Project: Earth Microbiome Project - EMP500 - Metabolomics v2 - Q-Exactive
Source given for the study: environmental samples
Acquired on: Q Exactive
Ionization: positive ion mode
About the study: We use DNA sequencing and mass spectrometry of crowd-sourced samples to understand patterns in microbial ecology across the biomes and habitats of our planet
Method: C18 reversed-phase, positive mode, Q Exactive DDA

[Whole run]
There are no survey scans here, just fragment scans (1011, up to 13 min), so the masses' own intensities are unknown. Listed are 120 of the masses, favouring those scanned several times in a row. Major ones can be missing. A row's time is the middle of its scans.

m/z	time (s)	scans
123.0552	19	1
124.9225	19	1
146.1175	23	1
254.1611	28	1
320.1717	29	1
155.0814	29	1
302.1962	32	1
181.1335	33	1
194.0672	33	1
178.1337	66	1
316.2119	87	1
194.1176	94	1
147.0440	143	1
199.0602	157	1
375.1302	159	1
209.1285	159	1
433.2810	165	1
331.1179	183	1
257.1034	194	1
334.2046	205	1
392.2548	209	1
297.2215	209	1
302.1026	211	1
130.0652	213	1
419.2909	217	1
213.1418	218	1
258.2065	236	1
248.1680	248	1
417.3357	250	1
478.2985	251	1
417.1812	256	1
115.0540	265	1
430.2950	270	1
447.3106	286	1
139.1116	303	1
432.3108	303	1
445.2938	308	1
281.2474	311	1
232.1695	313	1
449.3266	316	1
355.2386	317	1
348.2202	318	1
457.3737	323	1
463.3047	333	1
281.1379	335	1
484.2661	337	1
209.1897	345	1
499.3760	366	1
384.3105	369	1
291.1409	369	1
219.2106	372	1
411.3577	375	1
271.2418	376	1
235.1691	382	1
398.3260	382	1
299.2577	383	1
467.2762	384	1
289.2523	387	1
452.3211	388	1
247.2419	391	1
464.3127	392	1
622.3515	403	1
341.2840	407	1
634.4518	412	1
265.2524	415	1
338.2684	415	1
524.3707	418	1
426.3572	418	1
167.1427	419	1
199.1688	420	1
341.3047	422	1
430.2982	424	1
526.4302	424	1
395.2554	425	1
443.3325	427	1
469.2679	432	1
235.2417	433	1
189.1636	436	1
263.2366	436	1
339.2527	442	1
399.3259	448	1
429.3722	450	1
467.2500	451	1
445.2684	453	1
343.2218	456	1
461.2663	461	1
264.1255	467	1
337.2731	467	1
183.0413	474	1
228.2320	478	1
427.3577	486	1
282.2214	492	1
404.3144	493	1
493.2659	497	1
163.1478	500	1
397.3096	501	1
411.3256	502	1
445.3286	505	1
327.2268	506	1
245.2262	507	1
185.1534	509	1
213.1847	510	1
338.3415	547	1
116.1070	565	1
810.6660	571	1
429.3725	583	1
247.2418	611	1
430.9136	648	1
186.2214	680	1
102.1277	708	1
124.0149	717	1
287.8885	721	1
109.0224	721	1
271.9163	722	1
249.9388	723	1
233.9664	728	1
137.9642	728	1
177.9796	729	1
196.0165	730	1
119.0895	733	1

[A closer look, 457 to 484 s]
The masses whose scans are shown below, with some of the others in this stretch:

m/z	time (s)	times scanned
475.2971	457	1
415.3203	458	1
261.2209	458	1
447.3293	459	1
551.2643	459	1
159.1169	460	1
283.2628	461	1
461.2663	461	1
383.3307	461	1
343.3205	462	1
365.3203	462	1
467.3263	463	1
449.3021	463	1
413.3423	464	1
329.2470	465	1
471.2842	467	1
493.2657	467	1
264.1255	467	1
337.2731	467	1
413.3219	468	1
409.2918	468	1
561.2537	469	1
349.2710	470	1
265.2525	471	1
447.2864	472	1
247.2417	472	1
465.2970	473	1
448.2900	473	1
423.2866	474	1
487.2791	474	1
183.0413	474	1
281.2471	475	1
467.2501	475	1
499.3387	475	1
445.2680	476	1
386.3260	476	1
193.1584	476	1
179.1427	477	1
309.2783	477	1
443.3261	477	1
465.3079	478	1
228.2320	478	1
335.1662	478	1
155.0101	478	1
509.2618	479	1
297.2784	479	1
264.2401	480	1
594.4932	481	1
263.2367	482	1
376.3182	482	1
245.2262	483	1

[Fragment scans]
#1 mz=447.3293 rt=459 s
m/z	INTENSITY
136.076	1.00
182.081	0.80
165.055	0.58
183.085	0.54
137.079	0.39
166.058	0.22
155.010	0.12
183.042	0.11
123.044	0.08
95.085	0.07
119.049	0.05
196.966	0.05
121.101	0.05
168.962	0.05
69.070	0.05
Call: By mass alone: 136.076 C8H10NO+, 123.044 C7H7O2+, 95.085 C7H11+. Commonly read as 136.076 (tyrosine immonium), though other structures fit.

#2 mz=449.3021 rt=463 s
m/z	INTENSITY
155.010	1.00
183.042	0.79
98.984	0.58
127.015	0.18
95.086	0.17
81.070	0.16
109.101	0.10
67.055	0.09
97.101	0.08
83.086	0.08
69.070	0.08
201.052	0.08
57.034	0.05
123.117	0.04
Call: Tentatively the lipid LPA O-20:2 (C23H45O6P, [M+H]+).
Assigned peaks: 57.034: C3H5O+; 67.055: C5H7+; 69.070: C5H9+; 81.070: C6H9+; 83.086: C6H11+; 95.086: C7H11+; 97.101: C7H13+; 98.984: H4O4P+; 109.101: C8H13+; 123.117: C9H15+; 127.015: C2H8O4P+; 155.010: C3H8O5P+; 183.042: C5H12O5P+; 201.052: C5H14O6P+

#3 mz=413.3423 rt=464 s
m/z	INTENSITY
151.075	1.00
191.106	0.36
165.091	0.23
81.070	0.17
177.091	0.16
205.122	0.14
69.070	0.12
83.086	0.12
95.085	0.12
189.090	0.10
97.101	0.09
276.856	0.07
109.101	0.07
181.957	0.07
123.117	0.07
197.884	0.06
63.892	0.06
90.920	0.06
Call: Tentatively CC(C)=CCCC(C)CCCC(C)=CCCC1(C)CCc2cc(O)c(C)c(C)c2O1 or a related isomer (C28H44O2, [M+H]+). Class: Prenol lipids.
Assigned peaks: 69.070: C5H9+; 81.070: C6H9+; 83.086: C6H11+; 95.085: C7H11+; 97.101: C7H13+; 109.101: C8H13+; 123.117: C9H15+; 151.075: C9H11O2+; 165.091: C10H13O2+; 177.091: C11H13O2+; 189.090: C12H13O2+; 191.106: C12H15O2+; 205.122: C13H17O2+
Chance of each structure for C28H44O2 [M+H]+: CC(C)=CCCC(C)CCCC(C)=CCCC1(C)CCc2cc(O)c(C)c(C)c2O1 0.37; CC(=CCCC1(C)CCc2c(C)c(O)cc(C)c2O1)CCC=C(C)CCCC(C)C 0.20; C=CC(C(C)CCC=C(C)CCCC(C)C)C1(C)CCc2c(C)c(O)cc(C)c2O1 0.03; not listed 0.40

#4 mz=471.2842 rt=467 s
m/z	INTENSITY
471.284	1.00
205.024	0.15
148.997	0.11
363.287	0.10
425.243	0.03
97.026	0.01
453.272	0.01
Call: Appears at about the same time as scan 2, and together they fit one molecule, C23H45O6P, as [M+H]+ there and [M+Na]+ here. The ion is then C23H45NaO6P+.
Assigned peaks: 97.026: C3H6NaO2+; 148.997: C2H7NaO4P+; 205.024: C5H11NaO5P+; 363.287: C21H40NaO3+ loss of C2H5O3P; 425.243: C21H39NaO5P+ loss of C2H6O; 471.284: precursor
Chance of each structure for C23H45O6P [M+Na]+: CCCCCCCCC=CCCCCCCCC1OCC(COP(=O)(OC)OC)O1 0.06; CCCCCCCCC=CCCCCCCCC1OCC(COP(=O)(O)OCC)O1 (in silico) 0.04; not listed 0.90

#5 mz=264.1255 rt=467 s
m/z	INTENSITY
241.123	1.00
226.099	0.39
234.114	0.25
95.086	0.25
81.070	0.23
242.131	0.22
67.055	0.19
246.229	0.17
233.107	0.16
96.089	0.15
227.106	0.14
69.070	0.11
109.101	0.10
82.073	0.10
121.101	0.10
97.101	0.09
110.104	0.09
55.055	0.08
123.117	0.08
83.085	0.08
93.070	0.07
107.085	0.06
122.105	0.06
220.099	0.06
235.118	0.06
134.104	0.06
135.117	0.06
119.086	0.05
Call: Losses from the precursor: CH2O to 234.114. By mass alone: 135.117 C10H15+, 123.117 C9H15+, 121.101 C9H13+, 119.086 C9H11+, 109.101 C8H13+, 107.085 C8H11+, 97.101 C7H13+, 95.086 C7H11+, 93.070 C7H9+, 83.085 C6H11+, 81.070 C6H9+, 69.070 C5H9+, 67.055 C5H7+.

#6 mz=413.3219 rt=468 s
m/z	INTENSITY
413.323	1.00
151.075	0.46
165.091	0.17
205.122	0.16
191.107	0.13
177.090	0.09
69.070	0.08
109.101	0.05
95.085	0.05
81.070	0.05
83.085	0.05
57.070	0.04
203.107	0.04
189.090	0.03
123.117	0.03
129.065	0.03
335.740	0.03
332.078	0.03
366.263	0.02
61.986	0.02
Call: By mass alone: 165.091 C10H13O2+, 151.075 C9H11O2+, 123.117 C9H15+, 109.101 C8H13+, 95.085 C7H11+, 83.085 C6H11+, 81.070 C6H9+, 69.070 C5H9+, 57.070 C4H9+.

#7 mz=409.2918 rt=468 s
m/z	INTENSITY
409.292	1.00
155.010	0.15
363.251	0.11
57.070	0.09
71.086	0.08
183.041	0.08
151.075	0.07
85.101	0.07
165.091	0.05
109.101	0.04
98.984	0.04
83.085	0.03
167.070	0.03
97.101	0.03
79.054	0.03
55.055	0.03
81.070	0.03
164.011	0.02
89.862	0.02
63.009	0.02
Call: Candidate ion formulas, none certain: C22H42NaO5+ 0.16. Losses from the precursor: C2H6O to 363.251. By mass alone: 165.091 C10H13O2+, 109.101 C8H13+, 97.101 C7H13+, 85.101 C6H13+, 83.085 C6H11+, 81.070 C6H9+, 79.054 C6H7+, 71.086 C5H11+, 57.070 C4H9+.

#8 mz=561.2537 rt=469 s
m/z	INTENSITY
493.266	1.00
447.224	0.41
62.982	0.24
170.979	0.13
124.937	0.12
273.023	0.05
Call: Best ion formula, uncertain: C27H45O8S2+. This scan alone may not settle the call.
Assigned peaks: 447.224: C22H39O5S2+ loss of C5H6O3

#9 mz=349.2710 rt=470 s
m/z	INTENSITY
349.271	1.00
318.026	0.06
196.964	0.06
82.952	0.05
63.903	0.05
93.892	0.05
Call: The ion is C20H38NaO3+. This ion alone may not settle the call.

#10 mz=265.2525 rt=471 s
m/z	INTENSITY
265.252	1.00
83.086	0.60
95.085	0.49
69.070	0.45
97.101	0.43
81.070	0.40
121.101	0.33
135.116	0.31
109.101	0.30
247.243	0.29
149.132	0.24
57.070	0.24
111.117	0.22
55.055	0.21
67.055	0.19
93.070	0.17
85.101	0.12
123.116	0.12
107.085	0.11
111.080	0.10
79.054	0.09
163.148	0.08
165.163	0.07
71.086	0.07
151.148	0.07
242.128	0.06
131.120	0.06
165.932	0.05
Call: FA 18:1, C18H34O2, [M+H-H2O]+ (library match). Double-bond position and branching are not determined. Belongs to fatty acid.
Assigned peaks: 55.055: C4H7+; 57.070: C4H9+; 67.055: C5H7+ loss of C13H26O; 69.070: C5H9+ loss of C13H24O; 71.086: C5H11+ loss of C13H22O; 79.054: C6H7+ loss of C12H26O; 81.070: C6H9+ loss of C12H24O; 83.086: C6H11+ loss of C12H22O; 85.101: C6H13+ loss of C12H20O; 93.070: C7H9+ loss of C11H24O; 95.085: C7H11+ loss of C11H22O; 97.101: C7H13+ loss of C11H20O; 107.085: C8H11+ loss of C10H22O; 109.101: C8H13+ loss of C10H20O; 111.080: C7H11O+ loss of C11H22; 111.117: C8H15+ loss of C10H18O; 121.101: C9H13+ loss of C9H20O; 123.116: C9H15+ loss of C9H18O; 135.116: C10H15+ loss of C8H18O; 149.132: C11H17+ loss of C7H16O; 151.148: C11H19+ loss of C7H14O; 163.148: C12H19+ loss of C6H14O; 165.163: C12H21+ loss of C6H12O; 247.243: C18H31+ loss of H2O; 265.252: precursor

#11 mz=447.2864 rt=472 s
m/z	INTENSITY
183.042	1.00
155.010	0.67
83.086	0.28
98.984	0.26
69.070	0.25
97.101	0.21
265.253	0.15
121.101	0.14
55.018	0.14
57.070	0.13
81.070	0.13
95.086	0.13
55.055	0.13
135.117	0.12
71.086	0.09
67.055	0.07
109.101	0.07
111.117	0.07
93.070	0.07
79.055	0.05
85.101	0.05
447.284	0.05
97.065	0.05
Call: Best ion formula, uncertain: C28H40NaO3+. This ion alone may not settle the call.
Assigned peaks: 55.018: C3H3O+; 55.055: C4H7+; 57.070: C4H9+; 67.055: C5H7+; 69.070: C5H9+; 71.086: C5H11+; 79.055: C6H7+; 81.070: C6H9+; 83.086: C6H11+; 85.101: C6H13+; 93.070: C7H9+; 95.086: C7H11+; 97.065: C6H9O+; 97.101: C7H13+; 109.101: C8H13+; 111.117: C8H15+; 121.101: C9H13+; 135.117: C10H15+; 183.042: C10H8NaO2+; 265.253: C18H33O+ loss of C10H7NaO2; 447.284: precursor

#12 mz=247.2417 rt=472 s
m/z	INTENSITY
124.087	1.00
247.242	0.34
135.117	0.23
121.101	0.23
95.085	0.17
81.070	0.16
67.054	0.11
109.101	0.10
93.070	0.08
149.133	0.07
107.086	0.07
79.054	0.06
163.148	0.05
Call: Appears at about the same time as scan 10, and together they fit one molecule, C18H34O2, as [M+H-H2O]+ there and [M+H-2H2O]+ here. So this ion is probably C18H31+.
Assigned peaks: 67.054: C5H7+ loss of C13H24; 79.054: C6H7+ loss of C12H24; 81.070: C6H9+ loss of C12H22; 93.070: C7H9+ loss of C11H22; 95.085: C7H11+ loss of C11H20; 107.086: C8H11+ loss of C10H20; 109.101: C8H13+ loss of C10H18; 121.101: C9H13+ loss of C9H18; 135.117: C10H15+ loss of C8H16; 149.133: C11H17+ loss of C7H14; 163.148: C12H19+ loss of C6H12; 247.242: precursor
Chance of each structure: octadeca-7,9,12-trien-6-ol, CCCCCC=CCC=CC=CC(O)CCCCC as [M+H-H2O]+ 0.16; octadeca-9,12,15-trien-8-ol, CCC=CCC=CCC=CC(O)CCCCCCC as [M+H-H2O]+ 0.08; octadeca-3,6,9,12-tetraene, CCC=CCC=CCC=CCC=CCCCCC as [M+H]+ 0.06; not listed 0.70

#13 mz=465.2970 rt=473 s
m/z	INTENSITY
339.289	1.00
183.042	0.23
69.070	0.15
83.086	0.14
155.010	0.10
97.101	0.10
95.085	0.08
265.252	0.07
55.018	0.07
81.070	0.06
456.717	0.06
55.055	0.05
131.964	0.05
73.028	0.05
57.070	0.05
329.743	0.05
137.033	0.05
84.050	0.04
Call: Likely formula C23H45O7P ([M+H]+, ion C23H46O7P+). Class: Glycerophospholipids.
Assigned peaks: 55.018: C3H3O+; 55.055: C4H7+; 57.070: C4H9+; 69.070: C5H9+; 73.028: C3H5O2+; 81.070: C6H9+; 83.086: C6H11+; 95.085: C7H11+; 97.101: C7H13+; 155.010: C3H8O5P+; 183.042: C5H12O5P+; 265.252: C18H33O+; 339.289: C21H39O3+ loss of C2H7O4P

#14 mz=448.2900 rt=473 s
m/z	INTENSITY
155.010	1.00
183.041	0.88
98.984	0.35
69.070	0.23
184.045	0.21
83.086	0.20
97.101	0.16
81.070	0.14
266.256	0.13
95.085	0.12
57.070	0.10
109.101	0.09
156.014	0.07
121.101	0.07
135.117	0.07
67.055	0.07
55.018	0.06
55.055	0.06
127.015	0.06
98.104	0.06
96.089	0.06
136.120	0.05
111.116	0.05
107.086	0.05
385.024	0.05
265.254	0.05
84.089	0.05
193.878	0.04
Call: By mass alone: 135.117 C10H15+, 121.101 C9H13+, 111.116 C8H15+, 109.101 C8H13+, 107.086 C8H11+, 97.101 C7H13+, 95.085 C7H11+, 83.086 C6H11+, 81.070 C6H9+, 69.070 C5H9+, 67.055 C5H7+, 57.070 C4H9+, 55.018 C3H3O+.

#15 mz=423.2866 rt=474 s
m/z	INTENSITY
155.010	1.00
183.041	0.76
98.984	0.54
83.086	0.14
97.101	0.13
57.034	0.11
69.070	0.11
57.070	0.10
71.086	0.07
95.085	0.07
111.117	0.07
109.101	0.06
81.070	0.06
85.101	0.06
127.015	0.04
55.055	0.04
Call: Probably LPA O-18:1, C21H43O6P, as [M+H]+.
Assigned peaks: 55.055: C4H7+; 57.034: C3H5O+; 57.070: C4H9+; 69.070: C5H9+; 71.086: C5H11+; 81.070: C6H9+; 83.086: C6H11+; 85.101: C6H13+; 95.085: C7H11+; 97.101: C7H13+; 98.984: H4O4P+; 109.101: C8H13+; 111.117: C8H15+; 127.015: C2H8O4P+; 155.010: C3H8O5P+; 183.041: C5H12O5P+

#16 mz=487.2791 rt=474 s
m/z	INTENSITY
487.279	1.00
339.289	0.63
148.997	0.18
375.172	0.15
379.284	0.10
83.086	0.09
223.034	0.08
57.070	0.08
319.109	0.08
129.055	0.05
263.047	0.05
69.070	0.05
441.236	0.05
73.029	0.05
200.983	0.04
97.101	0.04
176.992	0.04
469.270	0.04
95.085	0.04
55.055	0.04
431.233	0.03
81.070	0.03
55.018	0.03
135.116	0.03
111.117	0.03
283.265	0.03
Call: Elutes with scan 13, and the two masses fit one molecule, C23H45O7P, as [M+H]+ there and [M+Na]+ here. The ion is then C23H45NaO7P+.
Assigned peaks: 55.018: C3H3O+; 55.055: C4H7+; 57.070: C4H9+; 69.070: C5H9+; 73.029: C3H5O2+; 81.070: C6H9+; 83.086: C6H11+; 95.085: C7H11+; 97.101: C7H13+; 111.117: C8H15+; 129.055: C6H9O3+; 135.116: C10H15+; 148.997: C2H7NaO4P+; 176.992: C3H7NaO5P+; 223.034: C5H13NaO6P+; 339.289: C21H39O3+ loss of C2H6NaO4P; 379.284: C23H39O4+; 441.236: C21H39NaO6P+ loss of C2H6O; 487.279: precursor

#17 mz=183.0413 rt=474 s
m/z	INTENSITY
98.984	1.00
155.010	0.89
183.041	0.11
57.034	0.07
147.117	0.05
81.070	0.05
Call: Likely formula C5H11O5P ([M+H]+, ion C5H12O5P+). Class: Organic phosphoric acids and derivatives.
Assigned peaks: 57.034: C3H5O+ loss of C2H7O4P; 98.984: H4O4P+ loss of C5H8O; 155.010: C3H8O5P+ loss of C2H4; 183.041: precursor
Chance of each structure for C5H11O5P [M+H]+: ethyl oxiran-2-ylmethyl hydrogen phosphate, CCOP(=O)(O)OCC1CO1 0.30; CCOP1(=O)OCC(CO)O1 (in silico) 0.10; CCOP1(=O)OCC(O)CO1 (in silico) 0.03; not listed 0.57

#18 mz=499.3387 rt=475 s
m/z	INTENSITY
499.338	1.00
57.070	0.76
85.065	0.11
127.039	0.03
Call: Best ion formula, uncertain: C29H48NaO5+. This ion alone may not settle the call.
Assigned peaks: 57.070: C4H9+; 85.065: C5H9O+; 127.039: C6H7O3+; 499.338: precursor

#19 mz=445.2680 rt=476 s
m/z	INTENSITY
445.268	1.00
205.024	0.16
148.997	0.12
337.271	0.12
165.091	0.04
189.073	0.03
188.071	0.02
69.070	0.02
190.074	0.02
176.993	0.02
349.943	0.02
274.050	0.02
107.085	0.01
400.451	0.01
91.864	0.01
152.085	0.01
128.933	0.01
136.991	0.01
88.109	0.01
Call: Elutes with scan 15, and together they fit one molecule, C21H43O6P, as [M+H]+ there and [M+Na]+ here. So this ion is probably C21H43NaO6P+.
Assigned peaks: 69.070: C5H9+; 107.085: C8H11+; 148.997: C2H7NaO4P+; 165.091: C10H13O2+; 205.024: C5H11NaO5P+; 337.271: C19H38NaO3+ loss of C2H5O3P; 445.268: precursor
Chance of each structure for C21H43O6P [M+Na]+: CCCCCCCCCCCCCCCC1OCC(COP(=O)(O)OCC)O1 (in silico) 0.11; CCCCCCCCCCCCCCCC1OCC(COP(=O)(OC)OC)O1 0.09; CCCCCCCCCCCCCCC=COCC(O)COP(=O)(O)OCC (in silico) 0.04; not listed 0.76

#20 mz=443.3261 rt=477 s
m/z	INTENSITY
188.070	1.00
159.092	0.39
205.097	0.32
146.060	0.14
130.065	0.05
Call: C27H42N2O3, seen as [M+H]+. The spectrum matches C16:0 N-Acyl Tryptophan, CCCCCCCCCCCCCCCC(=O)NC(Cc1c[nH]c2ccccc12)C(=O)O (MSI level 2). Chain isomers are possible. (Organic acids and derivatives > Carboxylic acids and derivatives).
Assigned peaks: 130.065: C9H8N+; 146.060: C9H8NO+; 159.092: C10H11N2+; 188.070: C11H10NO2+; 205.097: C11H13N2O2+

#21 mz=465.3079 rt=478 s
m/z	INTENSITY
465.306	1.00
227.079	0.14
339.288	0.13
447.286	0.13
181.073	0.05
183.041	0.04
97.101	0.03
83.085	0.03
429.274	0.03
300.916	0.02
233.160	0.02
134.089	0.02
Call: Elutes with scan 20, and the two masses fit one molecule, C27H42N2O3, as [M+H]+ there and [M+Na]+ here. Tentatively C16:0 N-Acyl Tryptophan, CCCCCCCCCCCCCCCC(=O)NC(Cc1c[nH]c2ccccc12)C(=O)O or a related isomer (C27H42N2O3, [M+Na]+). Class: Carboxylic acids and derivatives. This ion alone may not settle the call.
Assigned peaks: 83.085: C6H11+; 97.101: C7H13+; 181.073: C10H10N2Na+; 183.041: C10H8NaO2+; 227.079: C11H12N2NaO2+; 339.288: C21H39O3+ loss of C6H3N2Na; 465.306: precursor

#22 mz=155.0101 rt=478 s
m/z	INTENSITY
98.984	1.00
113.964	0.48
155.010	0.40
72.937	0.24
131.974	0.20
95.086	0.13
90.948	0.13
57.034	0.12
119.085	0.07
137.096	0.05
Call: The ion is C3H8O5P+.

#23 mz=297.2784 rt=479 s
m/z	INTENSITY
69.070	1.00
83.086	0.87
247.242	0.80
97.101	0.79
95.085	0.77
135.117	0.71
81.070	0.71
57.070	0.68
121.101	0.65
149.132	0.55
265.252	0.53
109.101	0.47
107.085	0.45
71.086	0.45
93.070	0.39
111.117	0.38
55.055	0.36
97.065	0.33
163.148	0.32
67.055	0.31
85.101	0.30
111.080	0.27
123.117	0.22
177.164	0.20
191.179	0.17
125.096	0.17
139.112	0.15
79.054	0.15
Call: Tentatively the lipid FA 18:1 methyl ester (C19H36O2, [M+H]+).
Assigned peaks: 55.055: C4H7+; 57.070: C4H9+; 67.055: C5H7+; 69.070: C5H9+; 71.086: C5H11+; 79.054: C6H7+; 81.070: C6H9+; 83.086: C6H11+; 85.101: C6H13+; 93.070: C7H9+; 95.085: C7H11+; 97.065: C6H9O+; 97.101: C7H13+; 107.085: C8H11+; 109.101: C8H13+ loss of C11H24O2; 111.080: C7H11O+ loss of C12H26O; 111.117: C8H15+ loss of C11H22O2; 121.101: C9H13+; 123.117: C9H15+ loss of C10H22O2; 125.096: C8H13O+ loss of C11H24O; 135.117: C10H15+; 139.112: C9H15O+ loss of C10H22O; 149.132: C11H17+; 163.148: C12H19+; 247.242: C18H31+; 265.252: C18H33O+ loss of CH4O

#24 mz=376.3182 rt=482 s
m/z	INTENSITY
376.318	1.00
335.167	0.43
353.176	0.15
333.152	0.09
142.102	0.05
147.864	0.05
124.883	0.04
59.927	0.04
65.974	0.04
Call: The ion is C22H43NNaO2+. This ion alone may not settle the call.

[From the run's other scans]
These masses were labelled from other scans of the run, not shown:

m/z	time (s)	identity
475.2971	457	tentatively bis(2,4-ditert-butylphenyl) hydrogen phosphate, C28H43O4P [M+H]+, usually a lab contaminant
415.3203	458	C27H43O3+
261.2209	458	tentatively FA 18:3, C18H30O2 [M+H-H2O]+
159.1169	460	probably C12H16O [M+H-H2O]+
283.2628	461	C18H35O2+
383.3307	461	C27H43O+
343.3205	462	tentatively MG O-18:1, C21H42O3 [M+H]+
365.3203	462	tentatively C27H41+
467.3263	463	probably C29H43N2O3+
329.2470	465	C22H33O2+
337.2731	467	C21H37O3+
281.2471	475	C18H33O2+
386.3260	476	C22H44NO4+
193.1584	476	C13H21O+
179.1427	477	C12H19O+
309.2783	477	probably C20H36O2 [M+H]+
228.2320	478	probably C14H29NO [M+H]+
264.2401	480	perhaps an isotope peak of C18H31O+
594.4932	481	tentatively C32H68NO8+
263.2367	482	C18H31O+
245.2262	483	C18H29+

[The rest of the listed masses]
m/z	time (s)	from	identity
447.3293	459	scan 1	no label
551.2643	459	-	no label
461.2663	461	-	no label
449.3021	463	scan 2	tentatively LPA O-20:2, C23H45O6P [M+H]+
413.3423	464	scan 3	tentatively CC(C)=CCCC(C)CCCC(C)=CCCC1(C)CCc2cc(O)c(C)c(C)c2O1 or an isomer, C28H44O2 [M+H]+
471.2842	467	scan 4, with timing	probably [M+Na]+ of the molecule that gives 449.3021 (tentatively LPA O-20:2)
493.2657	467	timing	probably [M+2Na-H]+ of the molecule that gives 449.3021 (tentatively LPA O-20:2)
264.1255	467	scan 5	no label
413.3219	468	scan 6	no label
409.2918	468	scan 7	no label
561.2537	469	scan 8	tentatively C27H45O8S2+
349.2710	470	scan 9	probably C20H38NaO3+
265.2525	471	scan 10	putatively FA 18:1, C18H34O2 [M+H-H2O]+
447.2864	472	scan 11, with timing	tentatively C28H40NaO3+, though it may just be [M+H-H2O]+ of the molecule that gives 465.2970 (C23H45O7P)
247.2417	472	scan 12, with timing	probably [M+H-2H2O]+ of the molecule that gives 265.2525 (putatively FA 18:1)
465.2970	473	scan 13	probably C23H45O7P [M+H]+
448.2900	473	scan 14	no label
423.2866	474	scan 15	likely LPA O-18:1, C21H43O6P [M+H]+
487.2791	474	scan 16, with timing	probably [M+Na]+ of the molecule that gives 465.2970 (C23H45O7P)
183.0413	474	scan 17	probably C5H11O5P [M+H]+
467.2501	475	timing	probably [M+2Na-H]+ of the molecule that gives 423.2866 (likely LPA O-18:1)
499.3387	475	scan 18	tentatively C29H48NaO5+
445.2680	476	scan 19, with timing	probably [M+Na]+ of the molecule that gives 423.2866 (likely LPA O-18:1)
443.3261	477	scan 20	putatively C16:0 N-Acyl Tryptophan or an isomer, C27H42N2O3 [M+H]+
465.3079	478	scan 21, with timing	probably [M+Na]+ of the molecule that gives 443.3261 (putatively C16:0 N-Acyl Tryptophan or an isomer)
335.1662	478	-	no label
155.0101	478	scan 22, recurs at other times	probably C3H8O5P+ (perhaps background, or a peak's tail)
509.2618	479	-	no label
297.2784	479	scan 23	tentatively FA 18:1 methyl ester, C19H36O2 [M+H]+
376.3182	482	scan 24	probably C22H43NNaO2+

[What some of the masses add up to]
- At 463 s, 3 masses probably come from one molecule, tentatively LPA O-20:2 (C23H45O6P): 449.3021 [M+H]+, 471.2842 [M+Na]+ and 493.2657 [M+2Na-H]+.
- At 471 s, 2 masses probably come from one molecule, putatively FA 18:1 (C18H34O2): 265.2525 [M+H-H2O]+ and 247.2417 [M+H-2H2O]+.
- At 473 s, 2 masses probably come from one molecule, C23H45O7P: 465.2970 [M+H]+ and 487.2791 [M+Na]+.
- At 474 s, 3 masses probably come from one molecule, likely LPA O-18:1 (C21H43O6P): 423.2866 [M+H]+, 445.2680 [M+Na]+ and 467.2501 [M+2Na-H]+.
- At 477 s, 2 masses probably come from one molecule, putatively C16:0 N-Acyl Tryptophan or an isomer (C27H42N2O3): 443.3261 [M+H]+ and 465.3079 [M+Na]+.